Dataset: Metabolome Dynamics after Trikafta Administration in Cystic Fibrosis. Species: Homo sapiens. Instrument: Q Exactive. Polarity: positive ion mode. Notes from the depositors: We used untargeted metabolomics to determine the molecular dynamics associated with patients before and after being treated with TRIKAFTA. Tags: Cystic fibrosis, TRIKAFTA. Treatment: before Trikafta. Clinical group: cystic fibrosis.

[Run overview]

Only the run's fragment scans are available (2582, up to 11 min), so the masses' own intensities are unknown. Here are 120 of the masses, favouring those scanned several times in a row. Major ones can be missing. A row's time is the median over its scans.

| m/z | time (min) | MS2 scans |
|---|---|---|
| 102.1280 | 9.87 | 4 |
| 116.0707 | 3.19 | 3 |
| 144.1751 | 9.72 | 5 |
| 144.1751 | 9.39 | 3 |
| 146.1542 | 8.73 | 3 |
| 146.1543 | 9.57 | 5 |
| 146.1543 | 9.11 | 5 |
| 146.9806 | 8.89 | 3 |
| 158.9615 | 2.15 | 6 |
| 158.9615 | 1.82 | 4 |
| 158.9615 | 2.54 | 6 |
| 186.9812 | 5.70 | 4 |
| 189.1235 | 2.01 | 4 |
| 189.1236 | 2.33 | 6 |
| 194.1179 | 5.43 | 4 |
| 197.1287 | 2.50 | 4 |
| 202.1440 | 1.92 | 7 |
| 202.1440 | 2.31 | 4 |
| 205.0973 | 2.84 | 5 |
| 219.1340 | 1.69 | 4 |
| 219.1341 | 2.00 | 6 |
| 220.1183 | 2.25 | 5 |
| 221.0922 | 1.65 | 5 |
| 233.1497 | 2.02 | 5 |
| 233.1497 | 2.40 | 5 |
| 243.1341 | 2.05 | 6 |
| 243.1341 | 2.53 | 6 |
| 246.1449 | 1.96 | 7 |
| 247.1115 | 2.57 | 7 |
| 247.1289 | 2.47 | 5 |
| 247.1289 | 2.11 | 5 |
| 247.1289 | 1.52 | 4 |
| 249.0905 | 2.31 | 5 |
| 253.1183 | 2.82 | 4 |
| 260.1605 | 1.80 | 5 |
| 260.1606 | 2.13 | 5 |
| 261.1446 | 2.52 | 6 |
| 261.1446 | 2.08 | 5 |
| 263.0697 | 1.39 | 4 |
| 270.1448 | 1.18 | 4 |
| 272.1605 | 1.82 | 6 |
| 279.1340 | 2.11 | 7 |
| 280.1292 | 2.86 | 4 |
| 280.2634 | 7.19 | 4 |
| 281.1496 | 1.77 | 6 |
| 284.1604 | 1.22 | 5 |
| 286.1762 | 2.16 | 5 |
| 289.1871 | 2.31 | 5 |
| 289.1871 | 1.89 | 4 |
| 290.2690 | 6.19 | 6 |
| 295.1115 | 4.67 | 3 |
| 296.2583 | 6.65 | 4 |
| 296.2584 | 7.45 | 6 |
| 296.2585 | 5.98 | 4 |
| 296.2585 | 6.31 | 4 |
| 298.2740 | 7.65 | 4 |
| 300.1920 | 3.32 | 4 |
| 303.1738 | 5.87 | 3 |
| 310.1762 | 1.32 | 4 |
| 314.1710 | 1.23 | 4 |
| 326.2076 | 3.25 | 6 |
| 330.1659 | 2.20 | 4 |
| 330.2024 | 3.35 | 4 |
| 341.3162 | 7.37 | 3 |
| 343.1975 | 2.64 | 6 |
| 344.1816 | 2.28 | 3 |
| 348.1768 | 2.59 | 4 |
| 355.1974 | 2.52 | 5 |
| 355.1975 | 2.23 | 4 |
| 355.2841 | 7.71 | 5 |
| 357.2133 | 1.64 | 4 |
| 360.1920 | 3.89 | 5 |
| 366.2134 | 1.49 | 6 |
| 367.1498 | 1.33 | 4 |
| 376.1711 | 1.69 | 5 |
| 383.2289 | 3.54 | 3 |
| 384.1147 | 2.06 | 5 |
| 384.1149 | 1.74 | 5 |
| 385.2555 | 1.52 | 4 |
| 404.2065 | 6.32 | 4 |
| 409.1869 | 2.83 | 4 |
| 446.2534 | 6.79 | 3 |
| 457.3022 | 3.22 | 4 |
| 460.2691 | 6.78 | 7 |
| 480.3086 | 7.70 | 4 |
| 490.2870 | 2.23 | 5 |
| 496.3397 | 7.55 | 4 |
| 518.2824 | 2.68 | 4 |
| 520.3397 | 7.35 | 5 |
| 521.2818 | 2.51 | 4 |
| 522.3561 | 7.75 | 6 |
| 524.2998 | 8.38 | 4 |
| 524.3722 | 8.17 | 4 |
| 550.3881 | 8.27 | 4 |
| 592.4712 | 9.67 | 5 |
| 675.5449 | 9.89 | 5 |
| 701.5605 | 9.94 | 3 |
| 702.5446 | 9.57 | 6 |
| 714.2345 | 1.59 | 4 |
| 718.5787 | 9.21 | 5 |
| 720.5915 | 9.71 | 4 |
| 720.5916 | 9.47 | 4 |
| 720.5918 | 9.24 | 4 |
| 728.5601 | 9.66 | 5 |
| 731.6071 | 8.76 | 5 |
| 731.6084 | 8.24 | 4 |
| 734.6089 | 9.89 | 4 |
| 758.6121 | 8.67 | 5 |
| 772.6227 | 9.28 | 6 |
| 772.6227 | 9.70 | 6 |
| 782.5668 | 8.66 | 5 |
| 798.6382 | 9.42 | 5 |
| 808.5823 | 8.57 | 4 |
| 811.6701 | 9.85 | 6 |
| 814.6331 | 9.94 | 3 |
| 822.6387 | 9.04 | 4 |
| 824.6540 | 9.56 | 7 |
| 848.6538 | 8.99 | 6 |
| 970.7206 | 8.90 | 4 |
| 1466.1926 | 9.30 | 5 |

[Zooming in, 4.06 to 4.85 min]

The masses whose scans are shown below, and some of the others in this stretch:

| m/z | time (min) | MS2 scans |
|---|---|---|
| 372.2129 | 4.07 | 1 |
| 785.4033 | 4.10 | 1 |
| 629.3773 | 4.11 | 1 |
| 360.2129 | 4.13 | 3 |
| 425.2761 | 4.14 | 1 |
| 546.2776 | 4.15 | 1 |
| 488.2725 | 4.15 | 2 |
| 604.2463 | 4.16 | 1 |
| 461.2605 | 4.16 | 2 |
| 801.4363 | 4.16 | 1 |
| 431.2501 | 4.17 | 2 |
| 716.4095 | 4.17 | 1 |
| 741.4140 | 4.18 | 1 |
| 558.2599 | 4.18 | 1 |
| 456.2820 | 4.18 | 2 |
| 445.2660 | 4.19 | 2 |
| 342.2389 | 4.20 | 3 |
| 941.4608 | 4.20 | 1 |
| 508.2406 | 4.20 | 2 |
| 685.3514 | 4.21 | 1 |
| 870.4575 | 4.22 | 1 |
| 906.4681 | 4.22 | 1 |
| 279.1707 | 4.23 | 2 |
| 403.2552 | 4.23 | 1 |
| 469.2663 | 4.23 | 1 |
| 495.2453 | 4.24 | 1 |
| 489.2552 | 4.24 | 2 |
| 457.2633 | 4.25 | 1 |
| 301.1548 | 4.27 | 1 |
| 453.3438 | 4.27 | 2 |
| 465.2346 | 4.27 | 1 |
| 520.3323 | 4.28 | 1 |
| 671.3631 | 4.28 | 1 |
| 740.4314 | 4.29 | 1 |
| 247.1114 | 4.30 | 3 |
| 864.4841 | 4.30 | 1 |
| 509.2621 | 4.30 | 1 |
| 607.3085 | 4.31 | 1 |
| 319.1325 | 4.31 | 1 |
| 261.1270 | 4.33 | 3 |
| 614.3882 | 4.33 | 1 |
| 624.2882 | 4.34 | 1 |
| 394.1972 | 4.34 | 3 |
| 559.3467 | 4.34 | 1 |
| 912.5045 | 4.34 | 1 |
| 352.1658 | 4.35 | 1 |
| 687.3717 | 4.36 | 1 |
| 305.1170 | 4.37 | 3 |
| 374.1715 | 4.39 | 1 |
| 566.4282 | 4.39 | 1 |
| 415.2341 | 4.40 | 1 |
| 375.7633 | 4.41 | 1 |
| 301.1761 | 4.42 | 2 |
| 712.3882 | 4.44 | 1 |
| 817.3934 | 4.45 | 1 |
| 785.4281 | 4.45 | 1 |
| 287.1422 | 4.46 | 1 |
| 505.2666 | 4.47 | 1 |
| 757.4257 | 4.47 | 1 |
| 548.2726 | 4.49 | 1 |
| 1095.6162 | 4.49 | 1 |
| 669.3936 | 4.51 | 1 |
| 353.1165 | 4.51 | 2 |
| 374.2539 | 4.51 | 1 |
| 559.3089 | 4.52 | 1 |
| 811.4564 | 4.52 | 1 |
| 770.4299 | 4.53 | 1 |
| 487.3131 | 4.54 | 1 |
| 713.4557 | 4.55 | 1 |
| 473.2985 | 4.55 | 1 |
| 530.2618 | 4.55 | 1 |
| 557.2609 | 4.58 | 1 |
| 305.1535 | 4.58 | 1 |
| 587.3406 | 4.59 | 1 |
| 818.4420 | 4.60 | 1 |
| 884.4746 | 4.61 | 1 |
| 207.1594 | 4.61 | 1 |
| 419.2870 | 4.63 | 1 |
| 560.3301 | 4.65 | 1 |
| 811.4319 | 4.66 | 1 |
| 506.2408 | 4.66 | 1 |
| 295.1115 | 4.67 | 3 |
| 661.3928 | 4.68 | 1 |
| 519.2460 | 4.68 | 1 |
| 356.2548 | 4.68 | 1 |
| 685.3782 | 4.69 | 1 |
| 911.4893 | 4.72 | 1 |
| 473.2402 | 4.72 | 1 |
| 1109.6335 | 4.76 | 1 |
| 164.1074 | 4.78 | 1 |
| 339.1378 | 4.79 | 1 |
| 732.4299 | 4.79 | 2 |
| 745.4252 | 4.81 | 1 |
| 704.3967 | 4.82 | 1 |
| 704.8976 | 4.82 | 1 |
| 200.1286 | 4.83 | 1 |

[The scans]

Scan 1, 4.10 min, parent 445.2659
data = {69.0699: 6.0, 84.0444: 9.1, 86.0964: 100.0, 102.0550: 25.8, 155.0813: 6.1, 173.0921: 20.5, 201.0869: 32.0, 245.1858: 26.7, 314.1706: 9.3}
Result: C20H37N4O7+; most likely C20H36N4O7 as [M+H]+. No structure assigned. Likely class: Polypeptides.
Peak formulas, by exact mass:
- 69.0699 = C5H9+
- 84.0444 = C4H6NO+
- 86.0964 = C5H12N+
- 102.0550 = C4H8NO2+
- 155.0813 = C7H11N2O2+
- 173.0921 = C7H13N2O3+
- 201.0869 = C8H13N2O4+
- 245.1858 = C12H25N2O3+
- 314.1706 = C14H24N3O5+

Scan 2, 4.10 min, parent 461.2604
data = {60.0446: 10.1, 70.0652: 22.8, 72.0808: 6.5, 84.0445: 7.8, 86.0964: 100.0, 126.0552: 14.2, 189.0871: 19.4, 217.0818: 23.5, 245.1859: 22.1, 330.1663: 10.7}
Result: C20H37N4O8+; most likely C20H36N4O8 as [M+H]+. No structure assigned. Likely class: Polypeptides.
Peak formulas, by exact mass:
- 60.0446 = C2H6NO+
- 70.0652 = C4H8N+
- 72.0808 = C4H10N+
- 84.0445 = C4H6NO+
- 86.0964 = C5H12N+
- 126.0552 = C6H8NO2+
- 189.0871 = C7H13N2O4+
- 217.0818 = C8H13N2O5+
- 245.1859 = C12H25N2O3+
- 330.1663 = C14H24N3O6+

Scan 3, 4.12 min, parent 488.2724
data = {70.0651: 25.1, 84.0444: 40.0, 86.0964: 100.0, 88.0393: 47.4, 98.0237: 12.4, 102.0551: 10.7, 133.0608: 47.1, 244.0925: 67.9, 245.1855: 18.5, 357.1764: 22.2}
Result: [M+H]+ of C21H37N5O8; a weak lead is Asp-Leu-Leu-Gln, CC(C)CC(NC(=O)C(N)CC(=O)O)C(=O)NC(CC(C)C)C(=O)NC(CCC(N)=O)C(=O)O or something close to it.
Peak formulas, by exact mass:
- 70.0651 = C4H8N+
- 84.0444 = C4H6NO+
- 86.0964 = C5H12N+
- 88.0393 = C3H6NO2+
- 98.0237 = C4H4NO2+
- 102.0551 = C4H8NO2+
- 133.0608 = C4H9N2O3+
- 244.0925 = C9H14N3O5+
- 245.1855 = C12H25N2O3+
- 357.1764 = C15H25N4O6+

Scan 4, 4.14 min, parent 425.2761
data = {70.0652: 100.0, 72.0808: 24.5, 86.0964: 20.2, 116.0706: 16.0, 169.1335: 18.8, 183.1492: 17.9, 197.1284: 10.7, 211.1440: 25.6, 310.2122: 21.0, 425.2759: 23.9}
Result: C21H37N4O5+; most likely C21H36N4O5 as [M+H]+. No structure assigned.
Chance of each structure for C21H36N4O5 [M+H]+:
- CC(C)CC(N)C(=O)N1CCCC1C(=O)NC(C(=O)N1CCCC1C(=O)O)C(C)C (in silico), p=0.11
- CCC(C)C(N)C(=O)N1CCCC1C(=O)NC(C(=O)N1CCCC1C(=O)O)C(C)C (in silico), p=0.03
- not listed, p=0.86
Peak formulas, by exact mass:
- 70.0652 = C4H8N+
- 72.0808 = C4H10N+
- 86.0964 = C5H12N+
- 116.0706 = C5H10NO2+
- 169.1335 = C9H17N2O+
- 183.1492 = C10H19N2O+
- 197.1284 = C10H17N2O2+
- 211.1440 = C11H19N2O2+
- 310.2122 = C16H28N3O3+
- 425.2759 = C21H37N4O5+ precursor

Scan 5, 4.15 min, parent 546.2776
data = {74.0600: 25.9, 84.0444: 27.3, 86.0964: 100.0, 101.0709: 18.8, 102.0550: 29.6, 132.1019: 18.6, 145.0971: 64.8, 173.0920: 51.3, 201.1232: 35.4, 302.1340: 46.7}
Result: C23H40N5O10+; most likely C23H39N5O10 as [M+H]+. No structure assigned. Likely class: Carboxylic acids and derivatives.
Peak formulas, by exact mass:
- 74.0600 = C3H8NO+
- 84.0444 = C4H6NO+
- 86.0964 = C5H12N+
- 101.0709 = C4H9N2O+
- 102.0550 = C4H8NO2+
- 132.1019 = C6H14NO2+
- 145.0971 = C6H13N2O2+
- 173.0920 = C7H13N2O3+
- 201.1232 = C9H17N2O3+
- 302.1340 = C12H20N3O6+

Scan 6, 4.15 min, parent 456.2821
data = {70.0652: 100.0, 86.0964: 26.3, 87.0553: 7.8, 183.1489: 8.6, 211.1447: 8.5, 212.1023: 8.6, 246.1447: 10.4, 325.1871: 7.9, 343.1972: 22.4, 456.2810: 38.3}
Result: C21H38N5O6+; most likely C21H37N5O6 as [M+H]+. No structure assigned.
Peak formulas, by exact mass:
- 70.0652 = C4H8N+
- 86.0964 = C5H12N+
- 87.0553 = C3H7N2O+
- 183.1489 = C10H19N2O+
- 211.1447 = C11H19N2O2+
- 212.1023 = C9H14N3O3+
- 246.1447 = C10H20N3O4+
- 325.1871 = C15H25N4O4+
- 343.1972 = C15H27N4O5+
- 456.2810 = C21H38N5O6+ precursor

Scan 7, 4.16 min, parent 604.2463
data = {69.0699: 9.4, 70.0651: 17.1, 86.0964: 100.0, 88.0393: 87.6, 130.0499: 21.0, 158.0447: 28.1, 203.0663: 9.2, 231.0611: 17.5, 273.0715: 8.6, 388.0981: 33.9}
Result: Small ions: 130.0499 C5H8NO3+, 88.0393 C3H6NO2+, 86.0964 C5H12N+, 70.0651 C4H8N+, 69.0699 C5H9+. Often a marker: 86.0964 (leucine or isoleucine immonium), 70.0651 (proline immonium); isomers are possible.

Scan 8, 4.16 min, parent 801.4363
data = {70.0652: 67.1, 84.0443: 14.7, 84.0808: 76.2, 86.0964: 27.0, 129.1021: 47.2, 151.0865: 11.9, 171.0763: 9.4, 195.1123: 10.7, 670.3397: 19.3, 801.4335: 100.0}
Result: Ion formula probably C35H61N8O13+. Likely class: Polypeptides.
Peak formulas, by exact mass:
- 70.0652 = C4H8N+
- 84.0443 = C4H6NO+
- 84.0808 = C5H10N+
- 86.0964 = C5H12N+
- 129.1021 = C6H13N2O+
- 151.0865 = C8H11N2O+
- 171.0763 = C7H11N2O3+
- 195.1123 = C10H15N2O2+
- 670.3397 = C29H48N7O11+
- 801.4335 = C35H61N8O13+ precursor

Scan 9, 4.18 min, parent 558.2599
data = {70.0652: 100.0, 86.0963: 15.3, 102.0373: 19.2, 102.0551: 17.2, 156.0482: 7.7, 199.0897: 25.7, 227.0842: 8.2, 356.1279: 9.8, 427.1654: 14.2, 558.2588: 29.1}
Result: Small ions: 102.0551 C4H8NO2+, 86.0963 C5H12N+, 70.0652 C4H8N+. Often a marker: 86.0963 (leucine or isoleucine immonium), 70.0652 (proline immonium); isomers are possible.

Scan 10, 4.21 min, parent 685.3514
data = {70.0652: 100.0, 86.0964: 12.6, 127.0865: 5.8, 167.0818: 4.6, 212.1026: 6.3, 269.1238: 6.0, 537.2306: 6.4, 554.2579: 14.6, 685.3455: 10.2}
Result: Ion formula probably C29H49N8O11+. Another ion of the same compound would help confirm this.
Peak formulas, by exact mass:
- 70.0652 = C4H8N+
- 86.0964 = C5H12N+
- 127.0865 = C6H11N2O+
- 167.0818 = C8H11N2O2+
- 212.1026 = C9H14N3O3+
- 685.3455 = C29H49N8O11+ precursor

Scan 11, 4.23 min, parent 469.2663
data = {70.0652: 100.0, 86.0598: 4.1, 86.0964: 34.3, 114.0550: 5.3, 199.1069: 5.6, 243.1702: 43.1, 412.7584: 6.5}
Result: Small ions: 114.0550 C5H8NO2+, 86.0964 C5H12N+, 70.0652 C4H8N+. Often a marker: 86.0964 (leucine or isoleucine immonium), 70.0652 (proline immonium); isomers are possible. Formula candidates: C22H37N4O7+, score 0.13.

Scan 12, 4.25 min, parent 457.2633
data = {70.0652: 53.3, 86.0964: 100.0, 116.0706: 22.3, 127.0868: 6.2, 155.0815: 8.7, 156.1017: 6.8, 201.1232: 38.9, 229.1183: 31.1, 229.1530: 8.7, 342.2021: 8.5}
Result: Small ions: 155.0815 C7H11N2O2+, 127.0868 C6H11N2O+, 116.0706 C5H10NO2+, 86.0964 C5H12N+, 70.0652 C4H8N+. Often a marker: 86.0964 (leucine or isoleucine immonium), 70.0652 (proline immonium); isomers are possible.

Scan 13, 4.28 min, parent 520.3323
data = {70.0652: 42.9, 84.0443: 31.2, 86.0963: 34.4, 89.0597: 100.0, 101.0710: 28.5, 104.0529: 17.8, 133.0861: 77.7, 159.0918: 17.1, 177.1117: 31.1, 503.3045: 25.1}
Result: Ion formula probably C22H50NO12+. Likely class: Organooxygen compounds.
Peak formulas, by exact mass:
- 89.0597 = C4H9O2+
- 133.0861 = C6H13O3+
- 177.1117 = C8H17O4+
- 503.3045 = C22H47O12+ (loss of NH3)

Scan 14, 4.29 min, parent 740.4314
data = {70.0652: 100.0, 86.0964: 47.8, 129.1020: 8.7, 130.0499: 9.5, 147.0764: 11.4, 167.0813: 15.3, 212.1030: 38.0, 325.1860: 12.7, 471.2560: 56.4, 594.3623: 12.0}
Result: Small ions: 147.0764 C5H11N2O3+, 130.0499 C5H8NO3+, 86.0964 C5H12N+, 70.0652 C4H8N+. Often a marker: 86.0964 (leucine or isoleucine immonium), 70.0652 (proline immonium); isomers are possible.

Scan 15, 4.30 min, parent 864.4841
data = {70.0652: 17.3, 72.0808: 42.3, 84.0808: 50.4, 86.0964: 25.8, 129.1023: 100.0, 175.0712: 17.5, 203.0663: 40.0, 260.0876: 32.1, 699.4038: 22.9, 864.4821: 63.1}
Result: Small ions: 129.1023 C6H13N2O+, 86.0964 C5H12N+, 84.0808 C5H10N+, 72.0808 C4H10N+, 70.0652 C4H8N+. Often a marker: 86.0964 (leucine or isoleucine immonium), 84.0808 (lysine or pipecolate immonium), 70.0652 (proline immonium); isomers are possible.

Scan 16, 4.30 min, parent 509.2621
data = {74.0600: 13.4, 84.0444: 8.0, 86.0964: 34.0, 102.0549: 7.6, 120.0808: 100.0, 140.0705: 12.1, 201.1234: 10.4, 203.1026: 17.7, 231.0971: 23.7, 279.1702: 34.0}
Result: Small ions: 140.0705 C7H10NO2+, 120.0808 C8H10N+, 102.0549 C4H8NO2+, 86.0964 C5H12N+, 84.0444 C4H6NO+, 74.0600 C3H8NO+. Often a marker: 120.0808 (phenylalanine immonium), 86.0964 (leucine or isoleucine immonium); isomers are possible.

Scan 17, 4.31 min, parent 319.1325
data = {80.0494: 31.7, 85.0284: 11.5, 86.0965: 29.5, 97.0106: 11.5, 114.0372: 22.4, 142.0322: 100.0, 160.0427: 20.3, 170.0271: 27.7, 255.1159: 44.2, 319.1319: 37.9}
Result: Neutral losses: CH2O2 + H2O to 255.1159. Formula candidates: C13H23N2O5S+, score 0.80. Top candidate: [M+H]+ of C13H22N2O5S. If C13H23N2O5S+: assigned ions: 255.1159 C12H19N2O2S+, 170.0271 C7H8NO2S+, 160.0427 C6H10NO2S+, 142.0322 C6H8NOS+, 114.0372 C5H8NS+, 97.0106 C5H5S+, 86.0965 C5H12N+, 85.0284 C4H5O2+, 80.0494 C5H6N+.

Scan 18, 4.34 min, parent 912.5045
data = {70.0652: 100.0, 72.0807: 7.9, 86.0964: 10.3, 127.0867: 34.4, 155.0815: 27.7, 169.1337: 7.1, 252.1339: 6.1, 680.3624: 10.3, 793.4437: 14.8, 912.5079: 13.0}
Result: C41H70N9O14+; most likely C41H69N9O14 as [M+H]+. No structure assigned. Likely class: Polypeptides. A better scan would help confirm this.
Peak formulas, by exact mass:
- 70.0652 = C4H8N+
- 72.0807 = C4H10N+
- 86.0964 = C5H12N+
- 127.0867 = C6H11N2O+
- 155.0815 = C7H11N2O2+
- 169.1337 = C9H17N2O+
- 252.1339 = C12H18N3O3+
- 793.4437 = C37H61N8O11+
- 912.5079 = C41H70N9O14+ precursor

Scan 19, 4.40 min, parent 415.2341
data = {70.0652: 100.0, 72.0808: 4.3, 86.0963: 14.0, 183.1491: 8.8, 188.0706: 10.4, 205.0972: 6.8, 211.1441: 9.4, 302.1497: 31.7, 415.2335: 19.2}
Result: C22H31N4O4+; most likely C22H30N4O4 as [M+H]+. No structure assigned. Likely class: Carboxylic acids and derivatives.
Chance of each structure for C22H30N4O4 [M+H]+:
- CC(C)CC(N)C(=O)N1CCCC1C(=O)NC(Cc1c[nH]c2ccccc12)C(=O)O, p=0.17
- CCC(C)C(N)C(=O)N1CCCC1C(=O)NC(Cc1c[nH]c2ccccc12)C(=O)O, p=0.06
- not listed, p=0.77
Peak formulas, by exact mass:
- 70.0652 = C4H8N+
- 72.0808 = C4H10N+
- 86.0963 = C5H12N+
- 183.1491 = C10H19N2O+
- 188.0706 = C11H10NO2+
- 205.0972 = C11H13N2O2+
- 211.1441 = C11H19N2O2+
- 302.1497 = C16H20N3O3+
- 415.2335 = C22H31N4O4+ precursor

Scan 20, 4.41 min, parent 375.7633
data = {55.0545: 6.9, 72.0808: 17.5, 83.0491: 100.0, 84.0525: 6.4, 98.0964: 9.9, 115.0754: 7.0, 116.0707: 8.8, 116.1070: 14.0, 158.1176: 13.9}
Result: Small ions: 158.1176 C8H16NO2+, 116.1070 C6H14NO+, 116.0707 C5H10NO2+, 115.0754 C6H11O2+, 98.0964 C6H12N+, 83.0491 C5H7O+, 72.0808 C4H10N+, 55.0545 C4H7+.

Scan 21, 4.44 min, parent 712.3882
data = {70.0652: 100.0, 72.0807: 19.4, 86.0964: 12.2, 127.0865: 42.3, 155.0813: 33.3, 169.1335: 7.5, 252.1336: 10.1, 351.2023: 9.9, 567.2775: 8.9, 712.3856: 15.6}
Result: Small ions: 169.1335 C9H17N2O+, 127.0865 C6H11N2O+, 86.0964 C5H12N+, 72.0807 C4H10N+, 70.0652 C4H8N+. Often a marker: 70.0652 (proline immonium); isomers are possible.

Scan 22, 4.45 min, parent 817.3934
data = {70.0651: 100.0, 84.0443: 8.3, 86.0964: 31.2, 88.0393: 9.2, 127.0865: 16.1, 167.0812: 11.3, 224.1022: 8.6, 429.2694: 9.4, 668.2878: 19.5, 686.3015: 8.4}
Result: Ion formula probably C34H57N8O15+.
Peak formulas, by exact mass:
- 70.0651 = C4H8N+
- 84.0443 = C4H6NO+
- 86.0964 = C5H12N+
- 88.0393 = C3H6NO2+
- 127.0865 = C6H11N2O+
- 167.0812 = C8H11N2O2+
- 224.1022 = C10H14N3O3+
- 668.2878 = C28H42N7O12+

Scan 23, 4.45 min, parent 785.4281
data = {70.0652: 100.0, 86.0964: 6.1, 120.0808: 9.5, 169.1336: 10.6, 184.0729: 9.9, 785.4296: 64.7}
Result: Small ions: 169.1336 C9H17N2O+, 120.0808 C8H10N+, 86.0964 C5H12N+, 70.0652 C4H8N+. Often a marker: 70.0652 (proline immonium); isomers are possible.

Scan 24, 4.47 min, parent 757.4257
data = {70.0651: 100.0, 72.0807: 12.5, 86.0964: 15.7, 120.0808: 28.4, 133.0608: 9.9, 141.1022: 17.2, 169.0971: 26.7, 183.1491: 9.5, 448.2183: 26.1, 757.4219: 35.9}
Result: [M+H]+ of C37H56N8O9; a weak lead is CC(C)CC(N)C(=O)N1CCCC1C(=O)NC(C(=O)N1CCCC1C(=O)NC(C)C(=O)NC(Cc1ccccc1)C(=O)NC(CC(N)=O)C(=O)O)C(C)C or something close to it.
Chance of each structure for C37H56N8O9 [M+H]+:
- CC(C)CC(N)C(=O)N1CCCC1C(=O)NC(C(=O)N1CCCC1C(=O)NC(C)C(=O)NC(Cc1ccccc1)C(=O)NC(CC(N)=O)C(=O)O)C(C)C, p=0.40
- CC(C)CC(NC(=O)C1CCCN1C(=O)C(N)C(C)C)C(=O)N1CCCC1C(=O)NC(C)C(=O)NC(Cc1ccccc1)C(=O)NC(CC(N)=O)C(=O)O (in silico), p=0.03
- not listed, p=0.57
Peak formulas, by exact mass:
- 70.0651 = C4H8N+
- 72.0807 = C4H10N+
- 86.0964 = C5H12N+
- 120.0808 = C8H10N+
- 133.0608 = C4H9N2O3+
- 141.1022 = C7H13N2O+
- 169.0971 = C8H13N2O2+
- 183.1491 = C10H19N2O+
- 448.2183 = C21H30N5O6+
- 757.4219 = C37H57N8O9+ precursor

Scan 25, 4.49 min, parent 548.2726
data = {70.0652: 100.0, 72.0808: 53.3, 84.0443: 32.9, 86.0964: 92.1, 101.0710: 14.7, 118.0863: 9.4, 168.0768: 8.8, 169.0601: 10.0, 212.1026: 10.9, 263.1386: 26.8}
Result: Ion formula probably C26H38N5O8+. Another ion of the same compound would help confirm this.
Peak formulas, by exact mass:
- 70.0652 = C4H8N+
- 72.0808 = C4H10N+
- 84.0443 = C4H6NO+
- 86.0964 = C5H12N+
- 101.0710 = C4H9N2O+
- 118.0863 = C5H12NO2+
- 168.0768 = C7H10N3O2+
- 169.0601 = C7H9N2O3+
- 212.1026 = C9H14N3O3+
- 263.1386 = C14H19N2O3+

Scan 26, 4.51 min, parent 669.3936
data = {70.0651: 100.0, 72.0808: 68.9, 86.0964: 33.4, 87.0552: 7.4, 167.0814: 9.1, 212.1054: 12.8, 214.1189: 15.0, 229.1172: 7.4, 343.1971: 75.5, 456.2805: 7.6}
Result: C30H53N8O9+; most likely C30H52N8O9 as [M+H]+. No structure assigned.
Peak formulas, by exact mass:
- 70.0651 = C4H8N+
- 72.0808 = C4H10N+
- 86.0964 = C5H12N+
- 87.0552 = C3H7N2O+
- 167.0814 = C8H11N2O2+
- 212.1054 = C12H12N4+•
- 214.1189 = C9H16N3O3+
- 456.2805 = C21H38N5O6+

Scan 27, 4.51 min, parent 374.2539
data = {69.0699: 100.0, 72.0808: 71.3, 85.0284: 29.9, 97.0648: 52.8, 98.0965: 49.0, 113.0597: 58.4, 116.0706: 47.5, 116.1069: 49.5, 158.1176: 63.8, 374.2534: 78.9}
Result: Ion formula probably C19H36NO6+.
Peak formulas, by exact mass:
- 69.0699 = C5H9+
- 72.0808 = C4H10N+
- 85.0284 = C4H5O2+
- 97.0648 = C6H9O+
- 98.0965 = C6H12N+
- 113.0597 = C6H9O2+
- 116.0706 = C5H10NO2+
- 116.1069 = C6H14NO+
- 158.1176 = C8H16NO2+
- 374.2534 = C19H36NO6+ precursor

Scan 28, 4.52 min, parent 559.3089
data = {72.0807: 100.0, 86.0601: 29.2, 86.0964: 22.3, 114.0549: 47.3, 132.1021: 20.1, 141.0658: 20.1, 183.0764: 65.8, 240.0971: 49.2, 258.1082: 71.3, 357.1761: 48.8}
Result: Small ions: 141.0658 C6H9N2O2+, 132.1021 C6H14NO2+, 114.0549 C5H8NO2+, 86.0964 C5H12N+, 86.0601 C4H8NO+, 72.0807 C4H10N+. Often a marker: 86.0964 (leucine or isoleucine immonium); isomers are possible. Formula candidates: C24H43N6O9+, score 0.24.

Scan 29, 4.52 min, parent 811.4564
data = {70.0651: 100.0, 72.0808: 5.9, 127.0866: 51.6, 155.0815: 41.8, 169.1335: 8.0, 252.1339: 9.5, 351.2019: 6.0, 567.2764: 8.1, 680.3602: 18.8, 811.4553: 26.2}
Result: Ion formula probably C37H63N8O12+.
Peak formulas, by exact mass:
- 70.0651 = C4H8N+
- 72.0808 = C4H10N+
- 127.0866 = C6H11N2O+
- 155.0815 = C7H11N2O2+
- 169.1335 = C9H17N2O+
- 252.1339 = C12H18N3O3+
- 567.2764 = C25H39N6O9+
- 680.3602 = C31H50N7O10+
- 811.4553 = C37H63N8O12+ precursor

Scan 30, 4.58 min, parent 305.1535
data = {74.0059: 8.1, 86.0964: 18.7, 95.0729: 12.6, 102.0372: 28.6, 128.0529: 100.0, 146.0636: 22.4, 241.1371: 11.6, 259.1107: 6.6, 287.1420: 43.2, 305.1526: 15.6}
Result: Ion formula probably C13H25N2O4S+.
Peak formulas, by exact mass:
- 74.0059 = C2H4NS+
- 86.0964 = C5H12N+
- 102.0372 = C4H8NS+
- 128.0529 = C6H10NS+
- 146.0636 = C6H12NOS+
- 241.1371 = C12H21N2OS+ (loss of CH2O2 + H2O)
- 259.1107 = C11H19N2O3S+ (loss of C2H6O)
- 287.1420 = C13H23N2O3S+ (loss of H2O)
- 305.1526 = C13H25N2O4S+ precursor

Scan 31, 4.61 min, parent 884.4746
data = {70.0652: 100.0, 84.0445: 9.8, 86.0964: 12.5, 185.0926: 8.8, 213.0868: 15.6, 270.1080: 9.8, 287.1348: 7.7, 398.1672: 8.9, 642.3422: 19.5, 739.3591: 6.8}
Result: Ion formula probably C39H66N9O14+. Another ion of the same compound would help confirm this.
Peak formulas, by exact mass:
- 70.0652 = C4H8N+
- 84.0445 = C4H6NO+
- 86.0964 = C5H12N+
- 185.0926 = C8H13N2O3+
- 213.0868 = C9H13N2O4+
- 270.1080 = C11H16N3O5+
- 739.3591 = C32H51N8O12+

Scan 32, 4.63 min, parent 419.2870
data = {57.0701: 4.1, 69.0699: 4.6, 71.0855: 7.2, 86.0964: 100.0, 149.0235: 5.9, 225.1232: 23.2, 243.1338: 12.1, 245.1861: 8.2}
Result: Formula candidates: C19H39N4O6+, score 0.71. Top candidate: [M+H]+ of C19H38N4O6. If C19H39N4O6+: peaks explained: 245.1861 C12H25N2O3+, 243.1338 C11H19N2O4+, 225.1232 C11H17N2O3+, 149.0235 C8H5O3+, 86.0964 C5H12N+, 71.0855 C5H11+, 69.0699 C5H9+, 57.0701 C4H9+.

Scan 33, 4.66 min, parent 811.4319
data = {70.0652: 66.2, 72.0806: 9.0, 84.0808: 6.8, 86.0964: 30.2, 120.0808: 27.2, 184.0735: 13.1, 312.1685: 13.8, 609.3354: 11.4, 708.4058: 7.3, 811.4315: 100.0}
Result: C38H60N8NaO10+; most likely C38H60N8O10 as [M+Na]+. No structure assigned. Likely class: Polypeptides. Another ion of the same compound would help confirm this.
Peak formulas, by exact mass:
- 70.0652 = C4H8N+
- 72.0806 = C4H10N+
- 84.0808 = C5H10N+
- 86.0964 = C5H12N+
- 120.0808 = C8H10N+
- 312.1685 = C16H23N3NaO2+
- 811.4315 = C38H60N8NaO10+ precursor

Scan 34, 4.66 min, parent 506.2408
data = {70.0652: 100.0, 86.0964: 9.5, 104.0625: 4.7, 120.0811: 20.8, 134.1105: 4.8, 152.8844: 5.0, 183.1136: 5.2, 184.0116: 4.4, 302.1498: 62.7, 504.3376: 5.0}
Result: C27H32N5O5+; most likely C27H31N5O5 as [M+H]+. No structure assigned.
Chance of each structure for C27H31N5O5 [M+H]+:
- NCC(=O)NC(Cc1ccccc1)C(=O)N1CCCC1C(=O)NC(Cc1c[nH]c2ccccc12)C(=O)O (in silico), p=0.11
- NC(Cc1ccccc1)C(=O)NCC(=O)N1CCCC1C(=O)NC(Cc1c[nH]c2ccccc12)C(=O)O (in silico), p=0.08
- not listed, p=0.81
Peak formulas, by exact mass:
- 70.0652 = C4H8N+
- 86.0964 = C5H12N+
- 120.0811 = C8H10N+
- 183.1136 = C9H15N2O2+
- 302.1498 = C16H20N3O3+

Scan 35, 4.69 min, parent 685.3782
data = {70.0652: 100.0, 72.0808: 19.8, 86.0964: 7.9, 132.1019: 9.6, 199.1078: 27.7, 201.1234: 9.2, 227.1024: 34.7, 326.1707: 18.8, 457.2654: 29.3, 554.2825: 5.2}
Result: Small ions: 132.1019 C6H14NO2+, 86.0964 C5H12N+, 72.0808 C4H10N+, 70.0652 C4H8N+. Often a marker: 70.0652 (proline immonium); isomers are possible.

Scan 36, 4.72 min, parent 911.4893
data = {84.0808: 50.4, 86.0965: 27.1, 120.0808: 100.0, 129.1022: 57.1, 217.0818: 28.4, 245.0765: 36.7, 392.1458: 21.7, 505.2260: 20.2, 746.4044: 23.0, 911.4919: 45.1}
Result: Ion formula probably C45H67N8O12+.
Peak formulas, by exact mass:
- 84.0808 = C5H10N+
- 86.0965 = C5H12N+
- 120.0808 = C8H10N+
- 129.1022 = C6H13N2O+
- 217.0818 = C8H13N2O5+
- 245.0765 = C9H13N2O6+
- 911.4919 = C45H67N8O12+ precursor

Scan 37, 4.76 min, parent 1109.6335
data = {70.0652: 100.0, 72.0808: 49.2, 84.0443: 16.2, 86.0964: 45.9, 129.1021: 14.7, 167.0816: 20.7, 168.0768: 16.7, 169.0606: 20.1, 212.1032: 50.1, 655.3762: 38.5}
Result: Small ions: 169.0606 C7H9N2O3+, 167.0816 C8H11N2O2+, 129.1021 C6H13N2O+, 86.0964 C5H12N+, 84.0443 C4H6NO+, 72.0808 C4H10N+, 70.0652 C4H8N+. Often a marker: 86.0964 (leucine or isoleucine immonium), 84.0443 (glutamate or glutamine fragment), 70.0652 (proline immonium); isomers are possible.

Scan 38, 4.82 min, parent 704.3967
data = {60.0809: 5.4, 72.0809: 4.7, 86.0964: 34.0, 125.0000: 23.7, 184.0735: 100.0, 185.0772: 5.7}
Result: Small ions: 86.0964 C5H12N+, 60.0809 C3H10N+.

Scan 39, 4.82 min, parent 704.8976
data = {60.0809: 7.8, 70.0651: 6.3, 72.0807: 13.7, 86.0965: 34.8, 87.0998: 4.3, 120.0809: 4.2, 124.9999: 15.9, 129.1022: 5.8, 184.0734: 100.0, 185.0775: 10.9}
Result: Small ions: 129.1022 C6H13N2O+, 86.0965 C5H12N+, 72.0807 C4H10N+, 70.0651 C4H8N+, 60.0809 C3H10N+.

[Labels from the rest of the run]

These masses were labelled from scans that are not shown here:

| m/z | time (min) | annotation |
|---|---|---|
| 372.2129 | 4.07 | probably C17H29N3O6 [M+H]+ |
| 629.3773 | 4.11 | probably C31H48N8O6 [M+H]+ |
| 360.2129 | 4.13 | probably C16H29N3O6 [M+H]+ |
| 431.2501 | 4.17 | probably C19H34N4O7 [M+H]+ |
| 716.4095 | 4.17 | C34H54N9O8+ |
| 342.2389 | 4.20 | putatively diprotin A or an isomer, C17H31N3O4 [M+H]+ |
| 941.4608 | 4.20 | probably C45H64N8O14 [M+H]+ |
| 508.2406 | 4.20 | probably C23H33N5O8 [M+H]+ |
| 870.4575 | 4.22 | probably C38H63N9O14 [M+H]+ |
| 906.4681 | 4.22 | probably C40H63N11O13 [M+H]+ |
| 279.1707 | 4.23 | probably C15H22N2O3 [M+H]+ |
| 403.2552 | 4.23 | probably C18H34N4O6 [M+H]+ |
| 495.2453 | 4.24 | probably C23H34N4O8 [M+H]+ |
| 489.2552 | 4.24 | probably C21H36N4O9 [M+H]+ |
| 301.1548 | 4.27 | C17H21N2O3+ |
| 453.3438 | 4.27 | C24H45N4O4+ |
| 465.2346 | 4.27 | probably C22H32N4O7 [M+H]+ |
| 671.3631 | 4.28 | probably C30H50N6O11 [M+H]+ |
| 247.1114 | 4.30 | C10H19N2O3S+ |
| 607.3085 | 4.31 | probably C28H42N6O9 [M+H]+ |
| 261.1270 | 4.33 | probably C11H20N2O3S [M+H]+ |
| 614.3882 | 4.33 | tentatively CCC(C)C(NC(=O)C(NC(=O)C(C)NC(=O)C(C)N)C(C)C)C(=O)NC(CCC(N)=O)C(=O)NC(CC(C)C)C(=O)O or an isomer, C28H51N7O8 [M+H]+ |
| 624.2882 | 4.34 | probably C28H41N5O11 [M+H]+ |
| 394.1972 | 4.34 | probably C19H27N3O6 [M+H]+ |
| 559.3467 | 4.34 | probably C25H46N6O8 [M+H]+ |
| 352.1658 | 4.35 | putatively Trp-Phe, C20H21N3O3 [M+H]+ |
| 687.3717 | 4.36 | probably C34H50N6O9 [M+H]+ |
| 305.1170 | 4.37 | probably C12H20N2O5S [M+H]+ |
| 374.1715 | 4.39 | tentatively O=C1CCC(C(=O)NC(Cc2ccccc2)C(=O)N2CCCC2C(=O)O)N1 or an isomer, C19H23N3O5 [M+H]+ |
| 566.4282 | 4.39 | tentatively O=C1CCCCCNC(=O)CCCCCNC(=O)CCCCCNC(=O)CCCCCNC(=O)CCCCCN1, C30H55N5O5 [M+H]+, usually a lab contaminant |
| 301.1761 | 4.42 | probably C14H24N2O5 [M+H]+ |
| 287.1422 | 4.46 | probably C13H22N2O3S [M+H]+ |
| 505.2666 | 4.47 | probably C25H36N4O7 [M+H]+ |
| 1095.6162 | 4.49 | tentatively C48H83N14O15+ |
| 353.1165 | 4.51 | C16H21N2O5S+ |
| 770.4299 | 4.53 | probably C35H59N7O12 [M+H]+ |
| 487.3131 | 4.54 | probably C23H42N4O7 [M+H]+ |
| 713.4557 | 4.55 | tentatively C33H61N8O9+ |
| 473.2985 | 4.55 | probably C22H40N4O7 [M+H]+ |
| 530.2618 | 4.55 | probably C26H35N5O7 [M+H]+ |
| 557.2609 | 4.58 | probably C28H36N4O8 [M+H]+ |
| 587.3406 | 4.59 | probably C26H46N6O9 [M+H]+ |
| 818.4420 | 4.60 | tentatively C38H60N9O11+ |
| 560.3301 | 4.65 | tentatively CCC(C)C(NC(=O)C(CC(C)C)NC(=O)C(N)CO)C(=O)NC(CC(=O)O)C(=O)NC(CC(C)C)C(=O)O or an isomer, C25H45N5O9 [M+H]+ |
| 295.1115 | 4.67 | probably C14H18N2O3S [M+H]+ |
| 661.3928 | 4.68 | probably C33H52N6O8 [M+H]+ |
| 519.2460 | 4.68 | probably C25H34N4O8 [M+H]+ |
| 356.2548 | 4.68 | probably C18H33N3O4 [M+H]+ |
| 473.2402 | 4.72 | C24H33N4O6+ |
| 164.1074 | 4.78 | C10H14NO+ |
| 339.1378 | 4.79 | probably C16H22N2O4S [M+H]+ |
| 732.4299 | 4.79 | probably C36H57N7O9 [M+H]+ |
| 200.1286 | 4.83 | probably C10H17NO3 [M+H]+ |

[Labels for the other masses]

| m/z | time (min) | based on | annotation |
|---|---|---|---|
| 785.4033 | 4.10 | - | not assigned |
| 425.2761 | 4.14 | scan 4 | probably C21H36N4O5 [M+H]+ |
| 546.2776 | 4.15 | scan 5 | probably C23H39N5O10 [M+H]+ |
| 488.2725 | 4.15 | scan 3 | tentatively Asp-Leu-Leu-Gln or an isomer, C21H37N5O8 [M+H]+ |
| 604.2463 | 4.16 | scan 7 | not assigned |
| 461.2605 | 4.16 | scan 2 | probably C20H36N4O8 [M+H]+ |
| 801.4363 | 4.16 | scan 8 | tentatively C35H61N8O13+ |
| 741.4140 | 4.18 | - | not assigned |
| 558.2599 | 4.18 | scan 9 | not assigned |
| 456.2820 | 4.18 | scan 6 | probably C21H37N5O6 [M+H]+ |
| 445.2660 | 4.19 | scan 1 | probably C20H36N4O7 [M+H]+ |
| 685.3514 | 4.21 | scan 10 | tentatively C29H49N8O11+ |
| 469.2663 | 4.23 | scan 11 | not assigned |
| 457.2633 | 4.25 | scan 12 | not assigned |
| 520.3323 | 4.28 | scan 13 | tentatively C22H50NO12+ |
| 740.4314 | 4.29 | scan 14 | not assigned |
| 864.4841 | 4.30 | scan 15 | not assigned |
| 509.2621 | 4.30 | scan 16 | not assigned |
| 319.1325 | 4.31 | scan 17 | not assigned |
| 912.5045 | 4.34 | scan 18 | probably C41H69N9O14 [M+H]+ |
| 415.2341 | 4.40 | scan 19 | probably C22H30N4O4 [M+H]+ |
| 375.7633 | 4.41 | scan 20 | not assigned |
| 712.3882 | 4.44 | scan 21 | not assigned |
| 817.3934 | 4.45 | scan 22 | tentatively C34H57N8O15+ |
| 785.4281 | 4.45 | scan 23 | not assigned |
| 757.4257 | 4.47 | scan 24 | tentatively CC(C)CC(N)C(=O)N1CCCC1C(=O)NC(C(=O)N1CCCC1C(=O)NC(C)C(=O)NC(Cc1ccccc1)C(=O)NC(CC(N)=O)C(=O)O)C(C)C or an isomer, C37H56N8O9 [M+H]+ |
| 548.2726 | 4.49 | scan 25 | tentatively C26H38N5O8+ |
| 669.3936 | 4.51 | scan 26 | probably C30H52N8O9 [M+H]+ |
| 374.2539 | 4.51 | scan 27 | tentatively C19H36NO6+ |
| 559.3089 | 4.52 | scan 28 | not assigned |
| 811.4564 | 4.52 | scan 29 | tentatively C37H63N8O12+ |
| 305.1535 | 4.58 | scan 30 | tentatively C13H25N2O4S+ |
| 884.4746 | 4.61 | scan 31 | tentatively C39H66N9O14+ |
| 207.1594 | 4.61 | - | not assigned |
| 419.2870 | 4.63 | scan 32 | not assigned |
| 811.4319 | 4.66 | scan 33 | probably C38H60N8O10 [M+Na]+ |
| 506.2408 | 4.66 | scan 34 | probably C27H31N5O5 [M+H]+ |
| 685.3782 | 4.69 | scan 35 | not assigned |
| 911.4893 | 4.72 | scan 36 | tentatively C45H67N8O12+ |
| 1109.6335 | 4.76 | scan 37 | not assigned |
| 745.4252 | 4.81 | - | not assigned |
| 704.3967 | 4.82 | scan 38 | not assigned |
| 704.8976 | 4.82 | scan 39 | not assigned |